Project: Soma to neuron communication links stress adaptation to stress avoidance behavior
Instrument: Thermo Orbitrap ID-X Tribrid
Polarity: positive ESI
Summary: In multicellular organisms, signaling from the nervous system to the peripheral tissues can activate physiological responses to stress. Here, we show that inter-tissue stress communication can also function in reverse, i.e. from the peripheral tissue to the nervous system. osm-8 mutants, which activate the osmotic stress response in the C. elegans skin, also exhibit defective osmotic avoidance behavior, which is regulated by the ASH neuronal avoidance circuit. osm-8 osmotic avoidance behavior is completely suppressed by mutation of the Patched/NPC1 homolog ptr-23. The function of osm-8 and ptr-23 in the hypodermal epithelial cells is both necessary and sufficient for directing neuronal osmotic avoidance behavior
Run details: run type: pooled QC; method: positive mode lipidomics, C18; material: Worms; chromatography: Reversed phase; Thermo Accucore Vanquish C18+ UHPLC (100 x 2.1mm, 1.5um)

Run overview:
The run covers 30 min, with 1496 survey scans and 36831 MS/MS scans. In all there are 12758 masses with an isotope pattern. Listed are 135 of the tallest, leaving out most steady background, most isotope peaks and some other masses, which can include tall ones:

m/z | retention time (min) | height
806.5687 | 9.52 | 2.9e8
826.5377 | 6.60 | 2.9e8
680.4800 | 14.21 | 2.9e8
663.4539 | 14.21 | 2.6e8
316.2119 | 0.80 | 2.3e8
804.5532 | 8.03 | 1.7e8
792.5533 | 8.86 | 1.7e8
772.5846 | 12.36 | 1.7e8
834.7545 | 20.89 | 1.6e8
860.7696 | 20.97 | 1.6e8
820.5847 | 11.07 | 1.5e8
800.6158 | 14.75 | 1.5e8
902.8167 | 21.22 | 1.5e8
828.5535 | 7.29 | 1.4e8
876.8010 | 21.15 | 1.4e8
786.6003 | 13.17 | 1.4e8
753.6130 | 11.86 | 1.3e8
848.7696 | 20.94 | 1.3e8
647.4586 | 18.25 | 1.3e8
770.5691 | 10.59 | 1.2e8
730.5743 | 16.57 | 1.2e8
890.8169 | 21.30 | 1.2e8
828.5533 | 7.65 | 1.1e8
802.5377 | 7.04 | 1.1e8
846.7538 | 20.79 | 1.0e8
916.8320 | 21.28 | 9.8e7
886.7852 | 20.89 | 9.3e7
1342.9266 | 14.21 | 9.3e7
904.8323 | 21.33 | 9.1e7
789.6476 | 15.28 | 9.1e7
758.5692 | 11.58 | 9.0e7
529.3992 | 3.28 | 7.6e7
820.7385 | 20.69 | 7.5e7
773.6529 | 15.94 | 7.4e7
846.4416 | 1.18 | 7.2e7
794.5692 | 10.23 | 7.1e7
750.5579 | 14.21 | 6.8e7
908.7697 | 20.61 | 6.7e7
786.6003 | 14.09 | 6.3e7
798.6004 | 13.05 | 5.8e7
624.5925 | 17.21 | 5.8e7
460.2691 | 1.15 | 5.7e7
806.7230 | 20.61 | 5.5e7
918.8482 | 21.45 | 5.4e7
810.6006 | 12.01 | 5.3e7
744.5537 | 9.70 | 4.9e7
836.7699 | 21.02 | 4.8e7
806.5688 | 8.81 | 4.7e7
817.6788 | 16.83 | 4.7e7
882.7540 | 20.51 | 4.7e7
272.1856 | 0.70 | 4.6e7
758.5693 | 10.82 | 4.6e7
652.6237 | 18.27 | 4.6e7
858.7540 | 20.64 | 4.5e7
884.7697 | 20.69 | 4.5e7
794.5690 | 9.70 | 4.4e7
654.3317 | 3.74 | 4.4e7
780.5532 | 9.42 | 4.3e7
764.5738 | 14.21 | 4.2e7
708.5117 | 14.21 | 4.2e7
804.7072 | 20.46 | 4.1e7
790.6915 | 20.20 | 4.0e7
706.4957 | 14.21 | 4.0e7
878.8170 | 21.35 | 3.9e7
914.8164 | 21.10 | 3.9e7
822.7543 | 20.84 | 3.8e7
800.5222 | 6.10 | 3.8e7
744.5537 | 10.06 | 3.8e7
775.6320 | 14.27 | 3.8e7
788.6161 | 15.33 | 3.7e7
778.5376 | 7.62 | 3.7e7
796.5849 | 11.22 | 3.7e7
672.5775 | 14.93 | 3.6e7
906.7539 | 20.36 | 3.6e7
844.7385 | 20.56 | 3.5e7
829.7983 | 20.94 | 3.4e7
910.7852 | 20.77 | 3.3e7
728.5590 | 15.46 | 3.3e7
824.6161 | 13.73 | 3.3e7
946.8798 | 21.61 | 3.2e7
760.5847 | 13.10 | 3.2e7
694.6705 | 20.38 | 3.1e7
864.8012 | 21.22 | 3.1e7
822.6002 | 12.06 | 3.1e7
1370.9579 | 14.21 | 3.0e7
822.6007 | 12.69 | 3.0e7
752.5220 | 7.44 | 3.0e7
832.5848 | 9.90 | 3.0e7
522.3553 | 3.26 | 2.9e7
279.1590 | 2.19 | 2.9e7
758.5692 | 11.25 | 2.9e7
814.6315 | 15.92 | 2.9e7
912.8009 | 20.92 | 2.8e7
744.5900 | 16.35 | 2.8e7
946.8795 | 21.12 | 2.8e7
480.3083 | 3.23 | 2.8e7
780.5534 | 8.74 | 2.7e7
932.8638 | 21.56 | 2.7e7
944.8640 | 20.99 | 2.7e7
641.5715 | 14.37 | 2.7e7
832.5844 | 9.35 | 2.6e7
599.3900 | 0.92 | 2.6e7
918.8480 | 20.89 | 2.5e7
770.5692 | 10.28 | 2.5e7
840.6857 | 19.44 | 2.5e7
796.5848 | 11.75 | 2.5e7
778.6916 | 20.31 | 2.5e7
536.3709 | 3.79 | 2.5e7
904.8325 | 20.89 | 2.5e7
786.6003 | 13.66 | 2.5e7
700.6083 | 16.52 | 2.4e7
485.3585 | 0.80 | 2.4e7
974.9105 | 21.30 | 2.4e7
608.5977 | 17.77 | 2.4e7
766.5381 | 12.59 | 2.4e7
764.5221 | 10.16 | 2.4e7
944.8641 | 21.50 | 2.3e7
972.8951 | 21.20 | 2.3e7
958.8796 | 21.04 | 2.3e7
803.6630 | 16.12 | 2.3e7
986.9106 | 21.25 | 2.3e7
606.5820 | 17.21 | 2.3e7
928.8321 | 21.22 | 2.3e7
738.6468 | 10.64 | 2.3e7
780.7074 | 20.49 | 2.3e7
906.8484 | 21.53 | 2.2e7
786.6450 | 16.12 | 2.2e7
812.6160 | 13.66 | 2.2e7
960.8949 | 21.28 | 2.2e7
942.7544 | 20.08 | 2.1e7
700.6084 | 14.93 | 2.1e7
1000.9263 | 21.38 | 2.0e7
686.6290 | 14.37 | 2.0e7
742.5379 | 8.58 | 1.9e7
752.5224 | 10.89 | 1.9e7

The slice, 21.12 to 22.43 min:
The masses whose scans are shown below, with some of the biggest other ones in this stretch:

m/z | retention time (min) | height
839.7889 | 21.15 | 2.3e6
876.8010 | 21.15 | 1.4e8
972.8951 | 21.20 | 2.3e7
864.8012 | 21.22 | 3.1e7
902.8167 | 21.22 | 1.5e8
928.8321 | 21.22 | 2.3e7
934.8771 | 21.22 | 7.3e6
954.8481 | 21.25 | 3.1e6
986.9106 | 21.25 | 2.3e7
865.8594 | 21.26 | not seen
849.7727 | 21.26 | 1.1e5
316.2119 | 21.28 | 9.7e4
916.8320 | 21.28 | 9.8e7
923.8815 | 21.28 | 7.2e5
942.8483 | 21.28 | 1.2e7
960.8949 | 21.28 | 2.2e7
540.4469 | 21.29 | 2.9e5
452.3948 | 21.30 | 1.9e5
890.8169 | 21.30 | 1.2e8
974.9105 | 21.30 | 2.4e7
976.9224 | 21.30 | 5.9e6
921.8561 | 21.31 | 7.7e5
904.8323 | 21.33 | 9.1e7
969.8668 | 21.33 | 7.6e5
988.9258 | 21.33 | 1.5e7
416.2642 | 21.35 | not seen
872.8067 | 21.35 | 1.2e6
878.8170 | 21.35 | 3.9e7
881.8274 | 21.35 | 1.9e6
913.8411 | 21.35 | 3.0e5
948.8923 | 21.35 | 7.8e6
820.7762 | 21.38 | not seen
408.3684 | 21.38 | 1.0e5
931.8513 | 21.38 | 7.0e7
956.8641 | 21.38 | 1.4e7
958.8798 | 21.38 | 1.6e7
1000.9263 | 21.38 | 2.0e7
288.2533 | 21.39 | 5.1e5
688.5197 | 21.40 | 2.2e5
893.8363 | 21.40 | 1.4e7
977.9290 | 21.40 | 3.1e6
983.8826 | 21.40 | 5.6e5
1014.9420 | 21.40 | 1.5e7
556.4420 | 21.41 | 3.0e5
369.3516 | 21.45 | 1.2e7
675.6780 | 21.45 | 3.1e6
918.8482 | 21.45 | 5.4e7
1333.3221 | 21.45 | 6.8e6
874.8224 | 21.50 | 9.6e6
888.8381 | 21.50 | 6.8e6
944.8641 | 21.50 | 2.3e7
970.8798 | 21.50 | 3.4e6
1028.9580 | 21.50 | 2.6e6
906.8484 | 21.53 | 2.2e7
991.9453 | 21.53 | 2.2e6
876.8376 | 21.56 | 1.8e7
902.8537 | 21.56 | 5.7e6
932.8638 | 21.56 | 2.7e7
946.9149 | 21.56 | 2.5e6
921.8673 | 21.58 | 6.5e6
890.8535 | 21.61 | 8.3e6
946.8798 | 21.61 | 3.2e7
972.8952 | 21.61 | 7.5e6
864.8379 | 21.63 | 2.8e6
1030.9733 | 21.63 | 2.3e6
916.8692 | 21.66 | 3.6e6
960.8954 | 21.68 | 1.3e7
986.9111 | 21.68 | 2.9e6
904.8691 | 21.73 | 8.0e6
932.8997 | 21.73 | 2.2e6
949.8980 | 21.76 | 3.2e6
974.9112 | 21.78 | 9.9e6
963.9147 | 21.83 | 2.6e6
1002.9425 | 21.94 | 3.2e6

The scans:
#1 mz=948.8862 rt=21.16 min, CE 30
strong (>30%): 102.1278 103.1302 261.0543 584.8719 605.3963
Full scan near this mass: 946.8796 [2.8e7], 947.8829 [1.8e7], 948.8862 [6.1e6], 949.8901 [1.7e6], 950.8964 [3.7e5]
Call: Tentative composition C60H116NO6+. What was isolated is the M+2 isotope of that ion.

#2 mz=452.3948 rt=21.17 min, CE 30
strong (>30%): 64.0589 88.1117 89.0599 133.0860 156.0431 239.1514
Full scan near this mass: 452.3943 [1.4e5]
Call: Tentative composition C24H54NO6+. Confidence 0.80. Likely class: Organooxygen compounds.

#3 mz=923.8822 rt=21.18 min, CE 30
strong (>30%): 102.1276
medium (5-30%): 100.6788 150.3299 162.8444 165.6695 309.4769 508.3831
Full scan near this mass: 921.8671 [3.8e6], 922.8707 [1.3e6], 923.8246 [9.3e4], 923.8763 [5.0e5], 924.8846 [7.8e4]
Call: Tentative composition C58H116NO6+. What was isolated is the M+1 isotope of that ion. Confidence 0.74.

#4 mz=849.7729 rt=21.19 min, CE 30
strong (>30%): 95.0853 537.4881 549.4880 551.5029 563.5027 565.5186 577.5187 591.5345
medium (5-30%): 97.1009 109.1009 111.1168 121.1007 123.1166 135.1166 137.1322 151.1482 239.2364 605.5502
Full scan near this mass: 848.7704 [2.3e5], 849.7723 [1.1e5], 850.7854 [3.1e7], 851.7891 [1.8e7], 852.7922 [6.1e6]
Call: Tentative composition C53H102NO6+.

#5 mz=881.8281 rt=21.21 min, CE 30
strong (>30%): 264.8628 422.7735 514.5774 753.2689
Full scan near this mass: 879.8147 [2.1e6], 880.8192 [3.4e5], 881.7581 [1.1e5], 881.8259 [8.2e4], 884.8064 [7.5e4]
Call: Ion formula C54H109N2O6+; adduct and structure open. Another ion of the same compound would help confirm this. The spectrum may be mixed.

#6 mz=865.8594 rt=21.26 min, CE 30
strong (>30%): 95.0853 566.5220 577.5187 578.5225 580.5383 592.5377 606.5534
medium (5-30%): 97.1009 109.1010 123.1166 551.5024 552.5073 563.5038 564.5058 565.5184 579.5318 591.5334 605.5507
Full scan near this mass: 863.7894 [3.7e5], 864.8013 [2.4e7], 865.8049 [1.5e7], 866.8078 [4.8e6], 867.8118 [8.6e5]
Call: By mass alone: 123.1166 C9H15+, 109.1010 C8H13+, 97.1009 C7H13+, 95.0853 C7H11+. Formula: undetermined. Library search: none.

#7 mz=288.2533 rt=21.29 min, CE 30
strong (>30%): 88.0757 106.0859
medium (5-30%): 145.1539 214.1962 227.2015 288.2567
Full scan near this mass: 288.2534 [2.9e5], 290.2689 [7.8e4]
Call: Lauryl diethanolamide, CCCCCCCCCCCC(=O)N(CCO)CCO or a close isomer (C16H33NO3, [M+H]+). Confidence 0.98. Likely class: Fatty Acyls.
Possible structures for C16H33NO3 [M+H]+ (probability):
16% Lauryl diethanolamide, CCCCCCCCCCCC(=O)N(CCO)CCO
84% other
Peaks:
88.0757 C4H10NO+
106.0859 C4H12NO2+ (C12H22O lost)

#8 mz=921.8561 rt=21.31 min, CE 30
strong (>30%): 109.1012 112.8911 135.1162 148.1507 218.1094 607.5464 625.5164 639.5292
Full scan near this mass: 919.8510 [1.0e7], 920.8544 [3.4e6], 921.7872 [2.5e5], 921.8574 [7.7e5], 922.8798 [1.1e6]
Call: Tentative composition C57H113N2O6+. Another ion of the same compound would help confirm this.

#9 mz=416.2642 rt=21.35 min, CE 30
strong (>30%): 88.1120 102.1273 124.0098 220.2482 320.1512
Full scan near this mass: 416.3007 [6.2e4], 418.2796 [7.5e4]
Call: Tentative composition C21H38NO7+. Confidence 0.54.
Peaks:
88.1120 C5H14N+
102.1273 C6H16N+

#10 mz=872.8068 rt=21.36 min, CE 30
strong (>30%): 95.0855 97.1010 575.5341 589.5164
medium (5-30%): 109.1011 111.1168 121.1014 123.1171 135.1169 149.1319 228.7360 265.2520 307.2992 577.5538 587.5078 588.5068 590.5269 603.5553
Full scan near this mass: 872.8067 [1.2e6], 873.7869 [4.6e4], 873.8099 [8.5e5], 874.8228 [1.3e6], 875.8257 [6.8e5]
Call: Likely formula C56H102O5 ([M+NH4]+, ion C56H106NO5+). Confidence 0.97.
Peaks:
95.0855 C7H11+
97.1010 C7H13+
109.1011 C8H13+
111.1168 C8H15+
121.1014 C9H13+
123.1171 C9H15+
135.1169 C10H15+
149.1319 C11H17+
265.2520 C18H33O+
307.2992 C21H39O+
577.5538 C38H73O3+
589.5164 C38H69O4+

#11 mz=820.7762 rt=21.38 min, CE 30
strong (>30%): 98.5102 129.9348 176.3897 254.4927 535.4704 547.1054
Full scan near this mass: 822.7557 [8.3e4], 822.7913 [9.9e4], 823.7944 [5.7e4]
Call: Tentative composition C52H102NO5+. Another ion of the same compound would help confirm this. Much of the strong signal is not assigned to this ion.

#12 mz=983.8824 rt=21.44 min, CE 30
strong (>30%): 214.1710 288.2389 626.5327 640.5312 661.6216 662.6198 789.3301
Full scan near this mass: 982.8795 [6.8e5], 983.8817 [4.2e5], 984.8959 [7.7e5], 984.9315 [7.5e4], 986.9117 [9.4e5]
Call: Ion formula C63H116NO6+; adduct and structure open. What was isolated is the M+1 isotope of that ion.

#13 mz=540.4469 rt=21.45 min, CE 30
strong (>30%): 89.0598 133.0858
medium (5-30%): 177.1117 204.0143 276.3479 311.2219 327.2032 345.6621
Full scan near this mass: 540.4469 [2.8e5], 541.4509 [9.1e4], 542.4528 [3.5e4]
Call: [M+NH4]+ of C28H58O8; a weak lead is CCCCCCCCCCCCCCOCCOCCOCCOCCOCCOCCOCCO or something close to it. Confidence 0.58.

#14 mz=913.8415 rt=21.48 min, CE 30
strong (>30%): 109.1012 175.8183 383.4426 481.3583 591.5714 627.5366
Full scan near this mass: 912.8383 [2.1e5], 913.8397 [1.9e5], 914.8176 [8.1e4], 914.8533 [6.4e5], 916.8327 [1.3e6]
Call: Tentative composition C59H110NO5+. What was isolated is the M+1 isotope of that ion.

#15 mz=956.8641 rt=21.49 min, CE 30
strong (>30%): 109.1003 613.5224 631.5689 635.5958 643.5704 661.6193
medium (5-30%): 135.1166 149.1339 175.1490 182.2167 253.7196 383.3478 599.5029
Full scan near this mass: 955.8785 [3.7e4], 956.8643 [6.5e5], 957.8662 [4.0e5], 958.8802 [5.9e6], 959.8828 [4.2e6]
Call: Ion formula C61H114NO6+; adduct and structure open.

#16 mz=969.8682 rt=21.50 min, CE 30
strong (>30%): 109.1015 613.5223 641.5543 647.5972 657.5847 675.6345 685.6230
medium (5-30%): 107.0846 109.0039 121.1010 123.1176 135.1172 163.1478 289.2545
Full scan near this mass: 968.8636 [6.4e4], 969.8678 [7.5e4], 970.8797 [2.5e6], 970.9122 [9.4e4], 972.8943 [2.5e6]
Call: Tentative composition C62H114NO6+. What was isolated is the M+1 isotope of that ion.

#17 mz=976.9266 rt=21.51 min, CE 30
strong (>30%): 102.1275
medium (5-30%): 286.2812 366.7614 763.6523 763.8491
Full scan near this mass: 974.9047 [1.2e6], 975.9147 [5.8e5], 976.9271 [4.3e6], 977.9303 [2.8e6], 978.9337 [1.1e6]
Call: Tentative composition C62H122NO6+. Confidence 0.72. Likely class: Glycerolipids.

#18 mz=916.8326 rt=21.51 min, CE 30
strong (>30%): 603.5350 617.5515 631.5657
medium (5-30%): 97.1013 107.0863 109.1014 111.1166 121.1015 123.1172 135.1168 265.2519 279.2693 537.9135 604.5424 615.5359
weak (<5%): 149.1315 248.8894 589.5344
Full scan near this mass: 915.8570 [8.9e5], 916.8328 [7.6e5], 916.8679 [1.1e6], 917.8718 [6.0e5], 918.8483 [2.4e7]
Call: Tentative composition C58H110NO6+. The spectrum may be mixed.
Peaks:
97.1013 C7H13+
107.0863 C8H11+
109.1014 C8H13+
111.1166 C8H15+
121.1015 C9H13+
123.1172 C9H15+
135.1168 C10H15+
149.1315 C11H17+
265.2519 C18H33O+
603.5350 C39H71O4+
604.5424 C39H72O4+•
631.5657 C41H75O4+

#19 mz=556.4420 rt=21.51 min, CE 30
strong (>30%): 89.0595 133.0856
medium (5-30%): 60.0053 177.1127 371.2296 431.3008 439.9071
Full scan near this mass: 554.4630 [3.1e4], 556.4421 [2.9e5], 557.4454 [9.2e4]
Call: Likely Octaethylene glycol monododecyl ether, CCCCCCCCCCCCOCCOCCOCCOCCOCCOCCOCCOCCO or a close isomer (C28H58O9, [M+NH4]+). Confidence 0.74.
Peaks:
89.0595 C4H9O2+
133.0856 C6H13O3+
177.1127 C8H17O4+

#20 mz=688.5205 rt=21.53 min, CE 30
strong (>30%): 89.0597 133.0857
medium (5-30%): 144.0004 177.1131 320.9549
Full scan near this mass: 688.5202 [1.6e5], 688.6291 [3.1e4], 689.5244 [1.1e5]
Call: [M+NH4]+ of C34H70O12; a weak lead is CCCCCCCCCCCCOCCOCCOCCOCCOCCOCCOCCOCCOCCOCCOCCO or something close to it. Confidence 0.68.
Peaks:
89.0597 C4H9O2+
133.0857 C6H13O3+

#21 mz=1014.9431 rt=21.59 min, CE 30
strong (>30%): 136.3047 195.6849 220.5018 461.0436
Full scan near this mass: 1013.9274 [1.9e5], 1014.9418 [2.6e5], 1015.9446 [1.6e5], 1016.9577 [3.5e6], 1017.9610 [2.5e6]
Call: Tentative composition C65H124NO6+. This scan alone may not settle the call. Much of the strong signal is not assigned to this ion.

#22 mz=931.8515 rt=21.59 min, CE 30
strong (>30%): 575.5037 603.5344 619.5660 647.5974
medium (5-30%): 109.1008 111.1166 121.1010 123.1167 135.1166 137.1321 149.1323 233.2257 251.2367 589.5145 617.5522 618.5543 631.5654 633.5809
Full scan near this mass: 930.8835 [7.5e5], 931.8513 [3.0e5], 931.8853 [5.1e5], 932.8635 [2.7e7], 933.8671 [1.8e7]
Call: Tentative composition C59H112NO6+. The spectrum may be mixed.

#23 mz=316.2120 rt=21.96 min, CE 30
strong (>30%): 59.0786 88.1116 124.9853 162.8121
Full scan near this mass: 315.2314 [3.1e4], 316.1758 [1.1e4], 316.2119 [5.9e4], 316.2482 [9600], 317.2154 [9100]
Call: Tentative composition C16H30NO5+. Much of the strong signal is not assigned to this ion.

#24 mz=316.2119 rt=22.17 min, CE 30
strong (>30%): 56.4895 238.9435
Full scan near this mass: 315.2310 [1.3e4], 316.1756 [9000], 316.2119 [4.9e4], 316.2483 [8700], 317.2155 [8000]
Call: Tentative composition C16H30NO5+. This scan alone may not settle the call. Much of the strong signal is not assigned to this ion.

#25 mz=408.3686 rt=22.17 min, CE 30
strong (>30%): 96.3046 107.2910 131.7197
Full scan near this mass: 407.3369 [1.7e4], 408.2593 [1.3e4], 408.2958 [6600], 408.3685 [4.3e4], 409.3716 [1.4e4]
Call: Tentative composition C22H50NO5+. This scan alone may not settle the call. Much of the strong signal is not assigned to this ion.

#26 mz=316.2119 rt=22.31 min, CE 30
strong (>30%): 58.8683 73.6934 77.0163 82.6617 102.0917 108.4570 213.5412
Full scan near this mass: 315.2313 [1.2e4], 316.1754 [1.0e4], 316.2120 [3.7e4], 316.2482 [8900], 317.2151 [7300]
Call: Tentative composition C16H30NO5+. This scan alone may not settle the call. Much of the strong signal is not assigned to this ion.

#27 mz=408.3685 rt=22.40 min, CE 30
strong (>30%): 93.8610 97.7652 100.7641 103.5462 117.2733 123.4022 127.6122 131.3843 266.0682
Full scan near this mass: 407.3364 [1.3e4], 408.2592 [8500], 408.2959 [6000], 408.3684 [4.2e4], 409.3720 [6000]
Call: Tentative composition C22H50NO5+. This scan alone may not settle the call. Much of the strong signal is not assigned to this ion.

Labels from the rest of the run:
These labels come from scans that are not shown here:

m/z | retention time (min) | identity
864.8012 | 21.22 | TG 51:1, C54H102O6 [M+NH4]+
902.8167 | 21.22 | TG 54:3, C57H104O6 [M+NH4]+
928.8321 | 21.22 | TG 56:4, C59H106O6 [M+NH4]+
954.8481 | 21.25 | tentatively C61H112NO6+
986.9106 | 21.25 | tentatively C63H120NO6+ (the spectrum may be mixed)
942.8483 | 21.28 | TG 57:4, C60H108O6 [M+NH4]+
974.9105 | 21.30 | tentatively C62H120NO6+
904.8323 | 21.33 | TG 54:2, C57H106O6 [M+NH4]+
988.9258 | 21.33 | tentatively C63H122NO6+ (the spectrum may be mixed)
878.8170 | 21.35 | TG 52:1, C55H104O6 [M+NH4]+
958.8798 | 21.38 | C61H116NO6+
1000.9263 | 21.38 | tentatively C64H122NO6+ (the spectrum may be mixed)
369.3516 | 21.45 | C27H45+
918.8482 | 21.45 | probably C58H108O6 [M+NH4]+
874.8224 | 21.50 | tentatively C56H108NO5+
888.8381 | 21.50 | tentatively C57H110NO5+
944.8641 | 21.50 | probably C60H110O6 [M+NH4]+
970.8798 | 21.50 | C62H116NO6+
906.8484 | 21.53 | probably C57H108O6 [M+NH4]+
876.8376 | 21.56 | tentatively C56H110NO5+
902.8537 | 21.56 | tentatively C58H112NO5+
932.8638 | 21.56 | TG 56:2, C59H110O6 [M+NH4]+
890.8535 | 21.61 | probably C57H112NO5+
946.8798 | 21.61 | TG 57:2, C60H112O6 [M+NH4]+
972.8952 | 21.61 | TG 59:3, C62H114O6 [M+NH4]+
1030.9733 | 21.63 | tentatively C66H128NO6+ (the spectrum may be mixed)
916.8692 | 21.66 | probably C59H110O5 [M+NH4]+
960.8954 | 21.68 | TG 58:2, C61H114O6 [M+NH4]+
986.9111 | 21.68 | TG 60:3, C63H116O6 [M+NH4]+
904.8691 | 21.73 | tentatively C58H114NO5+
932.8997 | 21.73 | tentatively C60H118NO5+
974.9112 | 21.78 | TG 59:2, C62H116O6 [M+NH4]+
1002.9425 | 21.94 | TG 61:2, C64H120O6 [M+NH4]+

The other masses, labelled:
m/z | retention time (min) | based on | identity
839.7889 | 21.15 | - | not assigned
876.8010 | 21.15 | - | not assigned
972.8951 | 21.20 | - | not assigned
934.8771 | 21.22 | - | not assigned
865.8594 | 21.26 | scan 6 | not assigned
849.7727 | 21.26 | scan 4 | perhaps an isotope peak of C53H102NO6+
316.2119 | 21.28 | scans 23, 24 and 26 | tentatively C16H30NO5+ (the spectrum may be mixed)
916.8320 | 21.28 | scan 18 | tentatively C58H110NO6+ (the spectrum may be mixed)
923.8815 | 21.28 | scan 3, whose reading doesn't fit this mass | not assigned
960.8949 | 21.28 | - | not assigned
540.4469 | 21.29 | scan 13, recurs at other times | tentatively CCCCCCCCCCCCCCOCCOCCOCCOCCOCCOCCOCCO or an isomer, C28H58O8 [M+NH4]+, usually a lab contaminant (perhaps background, or a peak's tail)
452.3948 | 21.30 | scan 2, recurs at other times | tentatively C24H54NO6+ (perhaps background, or a peak's tail)
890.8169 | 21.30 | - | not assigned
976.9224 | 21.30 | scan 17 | tentatively C62H122NO6+
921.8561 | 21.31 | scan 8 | tentatively C57H113N2O6+
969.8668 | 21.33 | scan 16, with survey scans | probably an isotope peak of 968.8640
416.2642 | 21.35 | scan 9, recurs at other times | tentatively C21H38NO7+ (not in the survey scan, so doubtful) (perhaps background, or a peak's tail)
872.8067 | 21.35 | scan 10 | probably C56H102O5 [M+NH4]+
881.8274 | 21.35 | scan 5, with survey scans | probably an isotope peak of 878.8170, and not the ion that its scan alone suggests
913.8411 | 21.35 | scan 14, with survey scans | probably an isotope peak of 912.8378
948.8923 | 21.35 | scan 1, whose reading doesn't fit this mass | not assigned
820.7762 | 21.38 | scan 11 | tentatively C52H102NO5+ (the spectrum may be mixed) (not in the survey scan, so doubtful)
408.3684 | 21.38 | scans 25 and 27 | tentatively C22H50NO5+ (the spectrum may be mixed)
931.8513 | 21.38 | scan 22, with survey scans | probably an isotope peak of 930.8481
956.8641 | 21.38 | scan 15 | probably C61H114NO6+
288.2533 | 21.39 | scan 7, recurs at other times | Lauryl diethanolamide or an isomer, C16H33NO3 [M+H]+, usually a lab contaminant (perhaps background, or a peak's tail)
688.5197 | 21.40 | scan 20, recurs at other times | tentatively CCCCCCCCCCCCOCCOCCOCCOCCOCCOCCOCCOCCOCCOCCOCCO or an isomer, C34H70O12 [M+NH4]+, usually a lab contaminant (perhaps background, or a peak's tail)
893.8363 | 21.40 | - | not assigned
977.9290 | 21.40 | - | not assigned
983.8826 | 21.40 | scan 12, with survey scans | probably an isotope peak of 982.8791
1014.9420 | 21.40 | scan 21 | tentatively C65H124NO6+ (the spectrum may be mixed)
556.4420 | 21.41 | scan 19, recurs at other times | likely Octaethylene glycol monododecyl ether or an isomer, C28H58O9 [M+NH4]+, usually a lab contaminant (perhaps background, or a peak's tail)
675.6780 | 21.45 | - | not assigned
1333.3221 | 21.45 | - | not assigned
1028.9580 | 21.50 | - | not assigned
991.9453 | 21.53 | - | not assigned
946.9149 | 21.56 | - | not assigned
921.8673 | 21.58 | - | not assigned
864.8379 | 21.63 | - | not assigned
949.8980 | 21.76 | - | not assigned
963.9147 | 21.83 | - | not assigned